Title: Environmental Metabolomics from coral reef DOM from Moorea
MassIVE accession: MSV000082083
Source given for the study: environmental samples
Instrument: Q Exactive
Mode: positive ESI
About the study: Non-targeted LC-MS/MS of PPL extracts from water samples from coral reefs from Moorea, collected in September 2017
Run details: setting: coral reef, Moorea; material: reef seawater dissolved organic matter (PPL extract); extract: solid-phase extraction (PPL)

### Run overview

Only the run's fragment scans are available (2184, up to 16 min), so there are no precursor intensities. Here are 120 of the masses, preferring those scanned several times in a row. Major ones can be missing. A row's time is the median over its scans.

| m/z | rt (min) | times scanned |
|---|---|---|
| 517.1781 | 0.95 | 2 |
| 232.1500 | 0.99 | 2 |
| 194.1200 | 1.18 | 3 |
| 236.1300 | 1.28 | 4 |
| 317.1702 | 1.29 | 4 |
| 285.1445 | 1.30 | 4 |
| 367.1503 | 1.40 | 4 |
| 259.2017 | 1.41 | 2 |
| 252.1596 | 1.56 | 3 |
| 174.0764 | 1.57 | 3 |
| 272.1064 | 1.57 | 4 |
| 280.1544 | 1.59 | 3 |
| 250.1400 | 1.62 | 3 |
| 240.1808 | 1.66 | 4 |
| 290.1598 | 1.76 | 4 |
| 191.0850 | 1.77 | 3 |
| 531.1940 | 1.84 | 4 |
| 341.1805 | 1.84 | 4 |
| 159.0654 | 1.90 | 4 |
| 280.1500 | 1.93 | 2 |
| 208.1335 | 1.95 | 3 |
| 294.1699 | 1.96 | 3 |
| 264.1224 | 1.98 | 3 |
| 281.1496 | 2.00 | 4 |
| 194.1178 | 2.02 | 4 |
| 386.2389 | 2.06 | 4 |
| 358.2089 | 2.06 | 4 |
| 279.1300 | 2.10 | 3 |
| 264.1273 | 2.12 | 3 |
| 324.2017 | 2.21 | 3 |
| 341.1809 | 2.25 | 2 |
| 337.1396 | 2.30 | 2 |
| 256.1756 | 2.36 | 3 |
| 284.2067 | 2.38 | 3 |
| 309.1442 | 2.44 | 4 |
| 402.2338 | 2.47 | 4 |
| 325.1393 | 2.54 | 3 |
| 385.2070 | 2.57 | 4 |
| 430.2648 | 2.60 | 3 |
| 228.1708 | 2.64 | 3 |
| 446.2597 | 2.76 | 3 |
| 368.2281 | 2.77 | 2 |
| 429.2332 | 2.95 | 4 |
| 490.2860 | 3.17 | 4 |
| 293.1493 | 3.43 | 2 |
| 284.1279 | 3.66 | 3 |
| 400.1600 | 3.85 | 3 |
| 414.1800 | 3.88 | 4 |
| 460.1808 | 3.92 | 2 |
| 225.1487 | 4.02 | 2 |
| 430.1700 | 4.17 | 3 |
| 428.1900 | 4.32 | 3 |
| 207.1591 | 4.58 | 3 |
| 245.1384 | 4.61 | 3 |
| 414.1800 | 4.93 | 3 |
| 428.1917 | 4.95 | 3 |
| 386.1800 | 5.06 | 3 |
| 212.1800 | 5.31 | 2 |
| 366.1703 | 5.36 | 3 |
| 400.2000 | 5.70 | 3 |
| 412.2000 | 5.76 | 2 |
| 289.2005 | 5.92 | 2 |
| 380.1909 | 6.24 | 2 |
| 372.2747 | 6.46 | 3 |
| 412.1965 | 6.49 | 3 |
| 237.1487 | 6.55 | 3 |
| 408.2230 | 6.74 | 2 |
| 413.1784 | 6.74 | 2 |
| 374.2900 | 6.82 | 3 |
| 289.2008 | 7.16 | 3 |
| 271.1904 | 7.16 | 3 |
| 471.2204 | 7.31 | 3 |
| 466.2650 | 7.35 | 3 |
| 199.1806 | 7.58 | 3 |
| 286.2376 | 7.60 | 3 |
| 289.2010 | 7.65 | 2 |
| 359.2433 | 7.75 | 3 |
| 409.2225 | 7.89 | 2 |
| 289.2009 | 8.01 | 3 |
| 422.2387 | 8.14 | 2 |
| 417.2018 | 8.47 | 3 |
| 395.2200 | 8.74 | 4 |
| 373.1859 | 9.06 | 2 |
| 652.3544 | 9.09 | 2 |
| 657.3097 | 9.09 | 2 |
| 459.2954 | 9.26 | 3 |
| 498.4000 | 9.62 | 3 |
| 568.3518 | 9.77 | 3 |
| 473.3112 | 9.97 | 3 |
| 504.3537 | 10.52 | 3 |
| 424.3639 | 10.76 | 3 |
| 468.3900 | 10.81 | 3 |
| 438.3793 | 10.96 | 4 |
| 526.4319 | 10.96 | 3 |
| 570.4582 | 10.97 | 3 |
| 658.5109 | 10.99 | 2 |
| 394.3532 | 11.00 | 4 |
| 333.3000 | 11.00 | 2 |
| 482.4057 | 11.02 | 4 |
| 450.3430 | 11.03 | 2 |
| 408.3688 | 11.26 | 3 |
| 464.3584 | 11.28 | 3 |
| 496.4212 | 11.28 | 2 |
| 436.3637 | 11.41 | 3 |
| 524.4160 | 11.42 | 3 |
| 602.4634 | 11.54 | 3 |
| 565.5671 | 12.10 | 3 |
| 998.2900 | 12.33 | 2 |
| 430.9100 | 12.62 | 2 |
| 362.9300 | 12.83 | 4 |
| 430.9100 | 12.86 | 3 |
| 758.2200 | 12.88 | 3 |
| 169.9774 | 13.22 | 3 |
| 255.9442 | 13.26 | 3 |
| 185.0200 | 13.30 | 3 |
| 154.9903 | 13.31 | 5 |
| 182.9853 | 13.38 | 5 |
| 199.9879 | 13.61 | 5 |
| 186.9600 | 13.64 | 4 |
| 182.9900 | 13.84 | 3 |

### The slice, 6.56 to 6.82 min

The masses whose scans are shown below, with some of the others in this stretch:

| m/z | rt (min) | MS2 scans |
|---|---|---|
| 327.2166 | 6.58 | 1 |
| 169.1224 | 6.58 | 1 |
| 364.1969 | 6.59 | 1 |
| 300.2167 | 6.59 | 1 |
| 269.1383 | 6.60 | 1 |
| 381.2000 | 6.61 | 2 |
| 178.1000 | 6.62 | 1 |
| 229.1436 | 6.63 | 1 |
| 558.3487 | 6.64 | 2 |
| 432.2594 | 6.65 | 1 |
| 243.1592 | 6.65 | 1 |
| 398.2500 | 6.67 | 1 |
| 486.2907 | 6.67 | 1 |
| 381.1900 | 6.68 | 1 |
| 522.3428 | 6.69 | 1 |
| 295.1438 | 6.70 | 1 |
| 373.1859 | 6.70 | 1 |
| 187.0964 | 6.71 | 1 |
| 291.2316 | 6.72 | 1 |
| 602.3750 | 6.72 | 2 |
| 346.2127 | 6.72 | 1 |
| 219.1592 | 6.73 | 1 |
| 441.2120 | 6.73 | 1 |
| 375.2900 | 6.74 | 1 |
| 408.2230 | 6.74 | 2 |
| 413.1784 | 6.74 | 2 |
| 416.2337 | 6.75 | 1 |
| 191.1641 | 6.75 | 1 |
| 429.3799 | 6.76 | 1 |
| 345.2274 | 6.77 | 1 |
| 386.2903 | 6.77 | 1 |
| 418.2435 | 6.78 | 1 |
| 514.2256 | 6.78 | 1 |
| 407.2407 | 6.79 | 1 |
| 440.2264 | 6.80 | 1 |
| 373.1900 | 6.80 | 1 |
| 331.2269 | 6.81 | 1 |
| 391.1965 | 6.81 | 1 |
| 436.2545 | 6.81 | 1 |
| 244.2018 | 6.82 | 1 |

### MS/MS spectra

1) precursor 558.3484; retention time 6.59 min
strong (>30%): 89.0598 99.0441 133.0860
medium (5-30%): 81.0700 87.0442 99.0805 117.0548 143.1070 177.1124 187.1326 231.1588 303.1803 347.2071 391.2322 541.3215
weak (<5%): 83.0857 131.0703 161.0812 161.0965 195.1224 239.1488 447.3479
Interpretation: Ion C25H52NO12+, likely [M+NH4]+ of C25H48O12; structure open.
Peak formulas, by exact mass: 541.3215 C25H49O12+; 303.1803 C15H27O6+; 231.1588 C12H23O4+; 187.1326 C10H19O3+; 177.1124 C8H17O4+; 143.1070 C8H15O2+; 133.0860 C6H13O3+; 117.0548 C5H9O3+; 99.0805 C6H11O+; 99.0441 C5H7O2+; 89.0598 C4H9O2+; 87.0442 C4H7O2+; 83.0857 C6H11+; 81.0700 C6H9+

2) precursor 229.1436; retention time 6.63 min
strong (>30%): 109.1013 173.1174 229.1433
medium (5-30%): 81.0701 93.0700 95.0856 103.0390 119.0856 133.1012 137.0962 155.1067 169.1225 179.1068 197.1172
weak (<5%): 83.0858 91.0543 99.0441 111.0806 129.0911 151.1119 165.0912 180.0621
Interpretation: Ion C12H21O4+, likely [M+H]+ of C12H20O4; structure open.
Peak formulas, by exact mass: 229.1433 precursor; 197.1172 C11H17O3+; 179.1068 C11H15O2+; 173.1174 C9H17O3+; 169.1225 C10H17O2+; 165.0912 C10H13O2+; 155.1067 C9H15O2+; 151.1119 C10H15O+; 137.0962 C9H13O+; 133.1012 C10H13+; 119.0856 C9H11+; 111.0806 C7H11O+; 109.1013 C8H13+; 103.0390 C4H7O3+; 95.0856 C7H11+; 93.0700 C7H9+; 91.0543 C7H7+; 83.0858 C6H11+; 81.0701 C6H9+

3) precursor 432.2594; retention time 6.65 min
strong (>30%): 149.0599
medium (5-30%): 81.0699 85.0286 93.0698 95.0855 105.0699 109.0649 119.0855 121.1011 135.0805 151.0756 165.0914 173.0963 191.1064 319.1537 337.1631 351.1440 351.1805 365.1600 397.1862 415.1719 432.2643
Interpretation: Best ion formula, uncertain: C21H38NO8+.
Peak formulas, by exact mass: 432.2643 precursor; 351.1805 C19H27O6+; 319.1537 C18H23O5+; 191.1064 C12H15O2+; 173.0963 C12H13O+; 165.0914 C10H13O2+; 151.0756 C9H11O2+; 149.0599 C9H9O2+; 135.0805 C9H11O+; 121.1011 C9H13+; 119.0855 C9H11+; 109.0649 C7H9O+; 105.0699 C8H9+; 95.0855 C7H11+; 93.0698 C7H9+; 85.0286 C4H5O2+; 81.0699 C6H9+

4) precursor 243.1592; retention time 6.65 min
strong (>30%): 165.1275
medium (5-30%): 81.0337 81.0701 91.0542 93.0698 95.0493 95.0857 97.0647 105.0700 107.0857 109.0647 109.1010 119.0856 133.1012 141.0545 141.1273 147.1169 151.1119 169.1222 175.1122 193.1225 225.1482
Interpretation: Ion formula C13H23O4+; adduct and structure open.
Peak formulas, by exact mass: 225.1482 C13H21O3+; 193.1225 C12H17O2+; 175.1122 C12H15O+; 169.1222 C10H17O2+; 165.1275 C11H17O+; 151.1119 C10H15O+; 147.1169 C11H15+; 141.1273 C9H17O+; 141.0545 C7H9O3+; 133.1012 C10H13+; 119.0856 C9H11+; 109.1010 C8H13+; 109.0647 C7H9O+; 107.0857 C8H11+; 105.0700 C8H9+; 97.0647 C6H9O+; 95.0857 C7H11+; 95.0493 C6H7O+; 93.0698 C7H9+; 91.0542 C7H7+; 81.0701 C6H9+; 81.0337 C5H5O+

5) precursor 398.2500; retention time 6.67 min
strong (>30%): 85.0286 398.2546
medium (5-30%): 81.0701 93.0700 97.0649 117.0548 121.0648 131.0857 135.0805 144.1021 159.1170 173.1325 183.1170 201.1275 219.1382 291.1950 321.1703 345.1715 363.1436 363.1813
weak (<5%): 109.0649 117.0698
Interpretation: By mass alone: 173.1325 C13H17+, 159.1170 C12H15+, 144.1021 C7H14NO2+, 135.0805 C9H11O+, 131.0857 C10H11+, 121.0648 C8H9O+, 117.0698 C9H9+, 117.0548 C5H9O3+, 109.0649 C7H9O+, 97.0649 C6H9O+, 93.0700 C7H9+, 85.0286 C4H5O2+, 81.0701 C6H9+.

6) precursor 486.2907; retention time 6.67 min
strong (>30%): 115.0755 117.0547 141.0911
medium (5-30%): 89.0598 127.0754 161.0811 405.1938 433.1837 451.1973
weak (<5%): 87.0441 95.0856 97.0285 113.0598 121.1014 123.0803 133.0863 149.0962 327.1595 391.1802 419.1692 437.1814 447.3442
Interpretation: Ion C21H44NO11+, likely [M+NH4]+ of C21H40O11; structure open. Class: Carboxylic acids and derivatives.
Peak formulas, by exact mass: 161.0811 C7H13O4+; 141.0911 C8H13O2+; 127.0754 C7H11O2+; 123.0803 C8H11O+; 117.0547 C5H9O3+; 115.0755 C6H11O2+; 89.0598 C4H9O2+

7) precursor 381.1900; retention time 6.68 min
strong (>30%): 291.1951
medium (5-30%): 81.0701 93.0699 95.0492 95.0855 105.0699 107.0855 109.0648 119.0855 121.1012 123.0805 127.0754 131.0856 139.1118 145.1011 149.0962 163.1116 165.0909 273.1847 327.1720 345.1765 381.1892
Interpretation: Ion C20H29O7+, likely [M+H]+ of C20H28O7; structure open.
Peak formulas, by exact mass: 381.1892 precursor; 291.1951 C18H27O3+; 273.1847 C18H25O2+; 165.0909 C10H13O2+; 163.1116 C11H15O+; 149.0962 C10H13O+; 145.1011 C11H13+; 139.1118 C9H15O+; 131.0856 C10H11+; 127.0754 C7H11O2+; 123.0805 C8H11O+; 121.1012 C9H13+; 119.0855 C9H11+; 109.0648 C7H9O+; 107.0855 C8H11+; 105.0699 C8H9+; 95.0855 C7H11+; 95.0492 C6H7O+; 93.0699 C7H9+; 81.0701 C6H9+

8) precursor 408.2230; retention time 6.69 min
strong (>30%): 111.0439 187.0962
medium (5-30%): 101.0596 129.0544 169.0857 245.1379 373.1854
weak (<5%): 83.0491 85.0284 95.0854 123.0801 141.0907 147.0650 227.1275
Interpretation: Ion C18H34NO9+, likely [M+NH4]+ of C18H30O9; structure open. Class: Carboxylic acids and derivatives.
Structure candidates for C18H30O9 [M+NH4]+, most likely first: CC(COC(=O)CCCCC(=O)O)OCC(C)OC(=O)CCCCC(=O)O, p=19%; CC(COCC(C)OC(=O)CCCCC(=O)O)OC(=O)CCCCC(=O)O (in silico), p=8%; other, p=73%
Peak formulas, by exact mass: 373.1854 C18H29O8+; 245.1379 C12H21O5+; 187.0962 C9H15O4+; 169.0857 C9H13O3+; 129.0544 C6H9O3+; 111.0439 C6H7O2+; 101.0596 C5H9O2+

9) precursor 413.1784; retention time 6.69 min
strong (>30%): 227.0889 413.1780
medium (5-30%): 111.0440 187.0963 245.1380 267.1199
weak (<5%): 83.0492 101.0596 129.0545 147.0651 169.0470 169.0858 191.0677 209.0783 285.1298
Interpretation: Elutes with scan 8, and together they fit one molecule, C18H30O9, as [M+NH4]+ there and [M+Na]+ here. That would make the ion C18H30NaO9+.
Peak formulas, by exact mass: 413.1780 precursor; 267.1199 C12H20NaO5+; 245.1380 C12H21O5+; 227.0889 C9H16NaO5+; 209.0783 C9H14NaO4+; 187.0963 C9H15O4+; 169.0858 C9H13O3+; 169.0470 C6H10NaO4+; 129.0545 C6H9O3+; 111.0440 C6H7O2+; 101.0596 C5H9O2+

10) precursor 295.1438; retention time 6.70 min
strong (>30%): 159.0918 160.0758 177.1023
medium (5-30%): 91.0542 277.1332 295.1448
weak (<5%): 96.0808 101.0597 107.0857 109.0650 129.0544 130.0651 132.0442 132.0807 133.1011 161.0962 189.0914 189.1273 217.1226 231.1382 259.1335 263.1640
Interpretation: Ion C18H19N2O2+, likely [M+H]+ of C18H18N2O2; structure open.
Structure candidates for C18H18N2O2 [M+H]+, most likely first: O=C(Cc1ccccc1)NCCc1c[nH]c2ccc(O)cc12 (in silico), p=6%; N-[2-(2-oxo-1,3-dihydroindol-3-yl)ethyl]-2-phenylacetamide, O=C(Cc1ccccc1)NCCC1C(=O)Nc2ccccc21, p=4%; other, p=90%
Peak formulas, by exact mass: 295.1448 precursor; 277.1332 C18H17N2O+; 177.1023 C10H13N2O+; 160.0758 C10H10NO+; 159.0918 C10H11N2+; 132.0807 C9H10N+; 91.0542 C7H7+

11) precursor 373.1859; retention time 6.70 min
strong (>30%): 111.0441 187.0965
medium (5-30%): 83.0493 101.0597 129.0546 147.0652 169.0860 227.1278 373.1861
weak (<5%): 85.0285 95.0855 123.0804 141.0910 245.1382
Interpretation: Elutes with scan 8, and together they fit one molecule, C18H30O9, as [M+NH4]+ there and [M+H-H2O]+ here. That would make the ion C18H29O8+.
Peak formulas, by exact mass: 373.1861 precursor; 227.1278 C12H19O4+; 187.0965 C9H15O4+; 169.0860 C9H13O3+; 147.0652 C6H11O4+; 129.0546 C6H9O3+; 111.0441 C6H7O2+; 101.0597 C5H9O2+; 83.0493 C5H7O+

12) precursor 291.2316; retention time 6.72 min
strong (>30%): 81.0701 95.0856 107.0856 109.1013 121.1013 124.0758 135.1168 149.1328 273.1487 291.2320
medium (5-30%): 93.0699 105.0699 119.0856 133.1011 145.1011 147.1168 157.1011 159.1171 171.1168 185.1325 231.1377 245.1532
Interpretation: Ion formula C19H31O2+; adduct and structure open.
Peak formulas, by exact mass: 291.2320 precursor; 159.1171 C12H15+; 157.1011 C12H13+; 149.1328 C11H17+; 147.1168 C11H15+; 145.1011 C11H13+; 135.1168 C10H15+; 133.1011 C10H13+; 121.1013 C9H13+; 119.0856 C9H11+; 109.1013 C8H13+; 107.0856 C8H11+; 105.0699 C8H9+; 95.0856 C7H11+; 93.0699 C7H9+; 81.0701 C6H9+

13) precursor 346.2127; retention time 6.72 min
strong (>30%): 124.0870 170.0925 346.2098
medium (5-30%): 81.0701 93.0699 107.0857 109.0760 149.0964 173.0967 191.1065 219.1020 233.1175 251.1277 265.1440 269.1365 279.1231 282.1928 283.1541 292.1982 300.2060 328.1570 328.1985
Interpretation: Ion C19H28N3O3+, likely [M+H]+ of C19H27N3O3; structure open.
Peak formulas, by exact mass: 346.2098 precursor; 233.1175 C14H17O3+; 219.1020 C13H15O3+; 191.1065 C12H15O2+; 173.0967 C12H13O+; 170.0925 C7H12N3O2+; 149.0964 C10H13O+; 124.0870 C6H10N3+; 109.0760 C6H9N2+; 107.0857 C8H11+; 93.0699 C7H9+; 81.0701 C6H9+

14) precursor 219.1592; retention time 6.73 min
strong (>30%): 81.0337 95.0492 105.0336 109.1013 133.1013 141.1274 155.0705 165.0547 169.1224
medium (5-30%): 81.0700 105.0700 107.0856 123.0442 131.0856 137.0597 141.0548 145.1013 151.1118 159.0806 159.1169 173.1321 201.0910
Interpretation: Ion C11H23O4+, likely [M+H]+ of C11H22O4; structure open.
Peak formulas, by exact mass: 169.1224 C10H17O2+; 151.1118 C10H15O+; 141.1274 C9H17O+; 133.1013 C10H13+; 131.0856 C10H11+; 109.1013 C8H13+; 107.0856 C8H11+; 105.0700 C8H9+; 95.0492 C6H7O+; 81.0700 C6H9+; 81.0337 C5H5O+

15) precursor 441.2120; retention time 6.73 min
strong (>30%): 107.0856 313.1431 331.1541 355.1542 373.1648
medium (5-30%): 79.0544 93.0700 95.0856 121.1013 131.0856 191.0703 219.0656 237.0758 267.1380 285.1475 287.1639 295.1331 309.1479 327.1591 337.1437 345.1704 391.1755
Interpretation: Best ion formula, uncertain: C22H33O9+. Another ion of the same compound would help confirm this.
Peak formulas, by exact mass: 391.1755 C21H27O7+; 373.1648 C21H25O6+; 355.1542 C21H23O5+; 345.1704 C20H25O5+; 337.1437 C21H21O4+; 331.1541 C19H23O5+; 327.1591 C20H23O4+; 313.1431 C19H21O4+; 309.1479 C20H21O3+; 295.1331 C19H19O3+; 287.1639 C18H23O3+; 237.0758 C12H13O5+; 219.0656 C12H11O4+; 191.0703 C11H11O3+; 131.0856 C10H11+; 121.1013 C9H13+; 107.0856 C8H11+; 95.0856 C7H11+; 93.0700 C7H9+; 79.0544 C6H7+

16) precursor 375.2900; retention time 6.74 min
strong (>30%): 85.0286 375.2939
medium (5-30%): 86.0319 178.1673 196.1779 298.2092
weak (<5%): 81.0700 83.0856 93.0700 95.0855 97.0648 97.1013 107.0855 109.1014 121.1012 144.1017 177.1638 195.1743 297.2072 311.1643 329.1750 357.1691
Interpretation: Ranked ion formulas (unconfirmed): C24H39O3+, score 0.17. By mass alone: 85.0286 C4H5O2+.

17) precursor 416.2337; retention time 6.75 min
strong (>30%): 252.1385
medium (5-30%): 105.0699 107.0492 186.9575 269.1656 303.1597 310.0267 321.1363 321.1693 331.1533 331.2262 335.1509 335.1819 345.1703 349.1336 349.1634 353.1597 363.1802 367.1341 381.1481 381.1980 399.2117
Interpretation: Best ion formula, uncertain: C26H30N3O2+. A better scan would help confirm this.

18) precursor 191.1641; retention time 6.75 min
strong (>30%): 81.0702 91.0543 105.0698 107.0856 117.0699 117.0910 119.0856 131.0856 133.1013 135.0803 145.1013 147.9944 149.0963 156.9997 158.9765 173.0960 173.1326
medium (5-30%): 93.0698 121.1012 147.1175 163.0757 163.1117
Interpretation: Ion C10H23O3+, likely [M+H]+ of C10H22O3; structure open. Much of the strong signal is not assigned to this ion.

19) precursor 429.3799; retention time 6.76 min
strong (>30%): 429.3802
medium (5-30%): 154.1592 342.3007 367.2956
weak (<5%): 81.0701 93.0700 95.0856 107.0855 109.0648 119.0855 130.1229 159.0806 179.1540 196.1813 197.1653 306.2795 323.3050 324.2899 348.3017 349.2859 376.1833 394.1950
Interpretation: Ranked ion formulas (unconfirmed): C23H49N4O3+, score 0.08. By mass alone: 154.1592 C10H20N+, 130.1229 C7H16NO+, 119.0855 C9H11+, 109.0648 C7H9O+, 107.0855 C8H11+, 95.0856 C7H11+, 93.0700 C7H9+, 81.0701 C6H9+.

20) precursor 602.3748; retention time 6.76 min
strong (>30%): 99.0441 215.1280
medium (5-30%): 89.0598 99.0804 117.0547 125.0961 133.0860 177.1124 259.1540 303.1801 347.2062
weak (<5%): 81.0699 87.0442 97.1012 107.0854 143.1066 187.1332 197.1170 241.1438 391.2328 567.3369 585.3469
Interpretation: Ion C27H56NO13+, likely [M+NH4]+ of C27H52O13; structure open.
Structure candidates for C27H52O13 [M+NH4]+, most likely first: O=C(O)CCCCCCCC(=O)OCCOCCOCCOCCOCCOCCOCCOCCOCCO (in silico), p=15%; O=C(CCCCCCCC(=O)OCCOCCOCCOCCOCCO)OCCOCCOCCOCCO (in silico), p=7%; other, p=78%
Peak formulas, by exact mass: 303.1801 C15H27O6+; 259.1540 C13H23O5+; 215.1280 C11H19O4+; 177.1124 C8H17O4+; 133.0860 C6H13O3+; 125.0961 C8H13O+; 117.0547 C5H9O3+; 99.0804 C6H11O+; 99.0441 C5H7O2+; 97.1012 C7H13+; 89.0598 C4H9O2+; 87.0442 C4H7O2+

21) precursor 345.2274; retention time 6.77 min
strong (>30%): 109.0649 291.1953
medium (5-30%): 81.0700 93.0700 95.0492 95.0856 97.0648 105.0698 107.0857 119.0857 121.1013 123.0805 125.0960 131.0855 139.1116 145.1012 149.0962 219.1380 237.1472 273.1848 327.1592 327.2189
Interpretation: Ion C18H33O6+, likely [M+H]+ of C18H32O6; structure open.
Structure candidates for C18H32O6 [M+H]+, most likely first: delta14-9-PhytoF, CCC(O)C=CC(O)C1CC(O)C(CCCCCCCC(=O)O)O1, p=8%; FA 18:2+4O, CCC(O)C1CC(O)C(C=CC(O)CCCCCCCC(=O)O)O1, p=5%; delta14-10-PhytoF, CCC(O)C=CC1OC(C(O)CCCCCCCC(=O)O)CC1O, p=4%; other, p=83%
Peak formulas, by exact mass: 291.1953 C18H27O3+; 273.1848 C18H25O2+; 149.0962 C10H13O+; 145.1012 C11H13+; 139.1116 C9H15O+; 131.0855 C10H11+; 125.0960 C8H13O+; 123.0805 C8H11O+; 121.1013 C9H13+; 119.0857 C9H11+; 109.0649 C7H9O+; 107.0857 C8H11+; 105.0698 C8H9+; 97.0648 C6H9O+; 95.0856 C7H11+; 95.0492 C6H7O+; 93.0700 C7H9+; 81.0700 C6H9+

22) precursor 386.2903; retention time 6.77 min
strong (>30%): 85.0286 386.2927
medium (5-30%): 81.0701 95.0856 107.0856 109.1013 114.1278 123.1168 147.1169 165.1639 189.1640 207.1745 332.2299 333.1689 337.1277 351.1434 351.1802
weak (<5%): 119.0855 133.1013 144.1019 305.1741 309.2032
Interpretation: Lipid: CAR 14:1;O (C21H39NO5, [M+H]+).
Peak formulas, by exact mass: 386.2927 precursor; 207.1745 C14H23O+; 189.1640 C14H21+; 165.1639 C12H21+; 147.1169 C11H15+; 144.1019 C7H14NO2+; 133.1013 C10H13+; 123.1168 C9H15+; 119.0855 C9H11+; 114.1278 C7H16N+; 109.1013 C8H13+; 107.0856 C8H11+; 95.0856 C7H11+; 85.0286 C4H5O2+; 81.0701 C6H9+

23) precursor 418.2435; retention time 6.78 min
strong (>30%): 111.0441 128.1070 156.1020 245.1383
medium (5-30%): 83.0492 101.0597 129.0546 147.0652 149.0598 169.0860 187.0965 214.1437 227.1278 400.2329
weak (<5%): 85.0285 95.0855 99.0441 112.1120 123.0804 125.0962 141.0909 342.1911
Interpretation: Ion formula C20H36NO8+; adduct and structure open.
Peak formulas, by exact mass: 400.2329 C20H34NO7+; 245.1383 C12H21O5+; 227.1278 C12H19O4+; 214.1437 C11H20NO3+; 187.0965 C9H15O4+; 169.0860 C9H13O3+; 156.1020 C8H14NO2+; 149.0598 C9H9O2+; 147.0652 C6H11O4+; 129.0546 C6H9O3+; 128.1070 C7H14NO+; 111.0441 C6H7O2+; 101.0597 C5H9O2+; 85.0285 C4H5O2+; 83.0492 C5H7O+

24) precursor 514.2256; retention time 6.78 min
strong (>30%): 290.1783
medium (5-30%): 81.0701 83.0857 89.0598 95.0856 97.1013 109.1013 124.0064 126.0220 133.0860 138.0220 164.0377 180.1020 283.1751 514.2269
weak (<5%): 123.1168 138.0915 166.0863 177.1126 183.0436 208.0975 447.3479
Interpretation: Ranked ion formulas (unconfirmed): C28H36NO6S+, score 0.71. Under C28H36NO6S+: fragments: 290.1783 C14H28NO3S+, 183.0436 C12H7O2+, 180.1020 C10H14NO2+, 164.0377 C5H10NO3S+, 138.0915 C8H12NO+, 138.0220 C3H8NO3S+, 126.0220 C2H8NO3S+, 124.0064 C2H6NO3S+, 123.1168 C9H15+, 109.1013 C8H13+, 97.1013 C7H13+, 95.0856 C7H11+, 83.0857 C6H11+, 81.0701 C6H9+.

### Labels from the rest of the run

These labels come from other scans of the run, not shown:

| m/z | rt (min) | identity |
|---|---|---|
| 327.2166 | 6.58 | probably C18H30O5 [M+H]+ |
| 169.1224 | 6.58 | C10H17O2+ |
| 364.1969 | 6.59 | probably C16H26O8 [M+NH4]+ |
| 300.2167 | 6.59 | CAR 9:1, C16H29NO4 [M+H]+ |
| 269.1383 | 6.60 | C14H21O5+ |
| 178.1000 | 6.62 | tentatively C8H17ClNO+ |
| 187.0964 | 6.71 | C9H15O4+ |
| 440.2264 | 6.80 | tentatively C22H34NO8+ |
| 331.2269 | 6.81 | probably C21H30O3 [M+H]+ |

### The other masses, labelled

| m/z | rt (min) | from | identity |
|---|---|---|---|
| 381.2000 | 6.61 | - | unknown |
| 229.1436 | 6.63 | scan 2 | probably C12H20O4 [M+H]+ |
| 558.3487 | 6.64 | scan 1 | probably C25H48O12 [M+NH4]+ |
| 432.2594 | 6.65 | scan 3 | tentatively C21H38NO8+ |
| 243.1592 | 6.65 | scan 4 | C13H23O4+ |
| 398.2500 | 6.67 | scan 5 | unknown |
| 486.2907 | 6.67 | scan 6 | probably C21H40O11 [M+NH4]+ |
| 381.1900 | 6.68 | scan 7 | probably C20H28O7 [M+H]+ |
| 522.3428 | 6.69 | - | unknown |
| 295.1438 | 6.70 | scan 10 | probably C18H18N2O2 [M+H]+ |
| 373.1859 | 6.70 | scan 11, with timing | probably [M+H-H2O]+ of the molecule that gives 408.2230 (C18H30O9) |
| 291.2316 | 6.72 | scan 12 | C19H31O2+ |
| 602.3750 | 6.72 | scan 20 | probably C27H52O13 [M+NH4]+ |
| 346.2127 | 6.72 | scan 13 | probably C19H27N3O3 [M+H]+ |
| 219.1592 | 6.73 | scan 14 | probably C11H22O4 [M+H]+ |
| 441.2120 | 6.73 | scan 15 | tentatively C22H33O9+ |
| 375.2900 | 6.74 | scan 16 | unknown |
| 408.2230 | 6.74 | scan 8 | probably C18H30O9 [M+NH4]+ |
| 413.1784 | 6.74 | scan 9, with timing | probably [M+Na]+ of the molecule that gives 408.2230 (C18H30O9) |
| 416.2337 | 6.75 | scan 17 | tentatively C26H30N3O2+ |
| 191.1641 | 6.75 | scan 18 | probably C10H22O3 [M+H]+ (the spectrum may be mixed) |
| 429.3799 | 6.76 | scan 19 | unknown |
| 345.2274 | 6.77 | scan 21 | probably C18H32O6 [M+H]+ |
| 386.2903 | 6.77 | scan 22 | CAR 14:1;O, C21H39NO5 [M+H]+ |
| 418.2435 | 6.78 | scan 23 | C20H36NO8+ |
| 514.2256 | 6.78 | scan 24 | unknown |
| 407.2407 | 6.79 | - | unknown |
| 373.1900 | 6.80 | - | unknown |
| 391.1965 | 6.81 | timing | probably [M+H]+ of the molecule that gives 408.2230 (C18H30O9) |
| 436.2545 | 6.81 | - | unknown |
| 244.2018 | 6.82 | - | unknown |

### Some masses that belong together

- At 6.74 min, 4 masses probably come from one molecule, C18H30O9: 408.2230 [M+NH4]+, 391.1965 [M+H]+, 413.1784 [M+Na]+ and 373.1859 [M+H-H2O]+.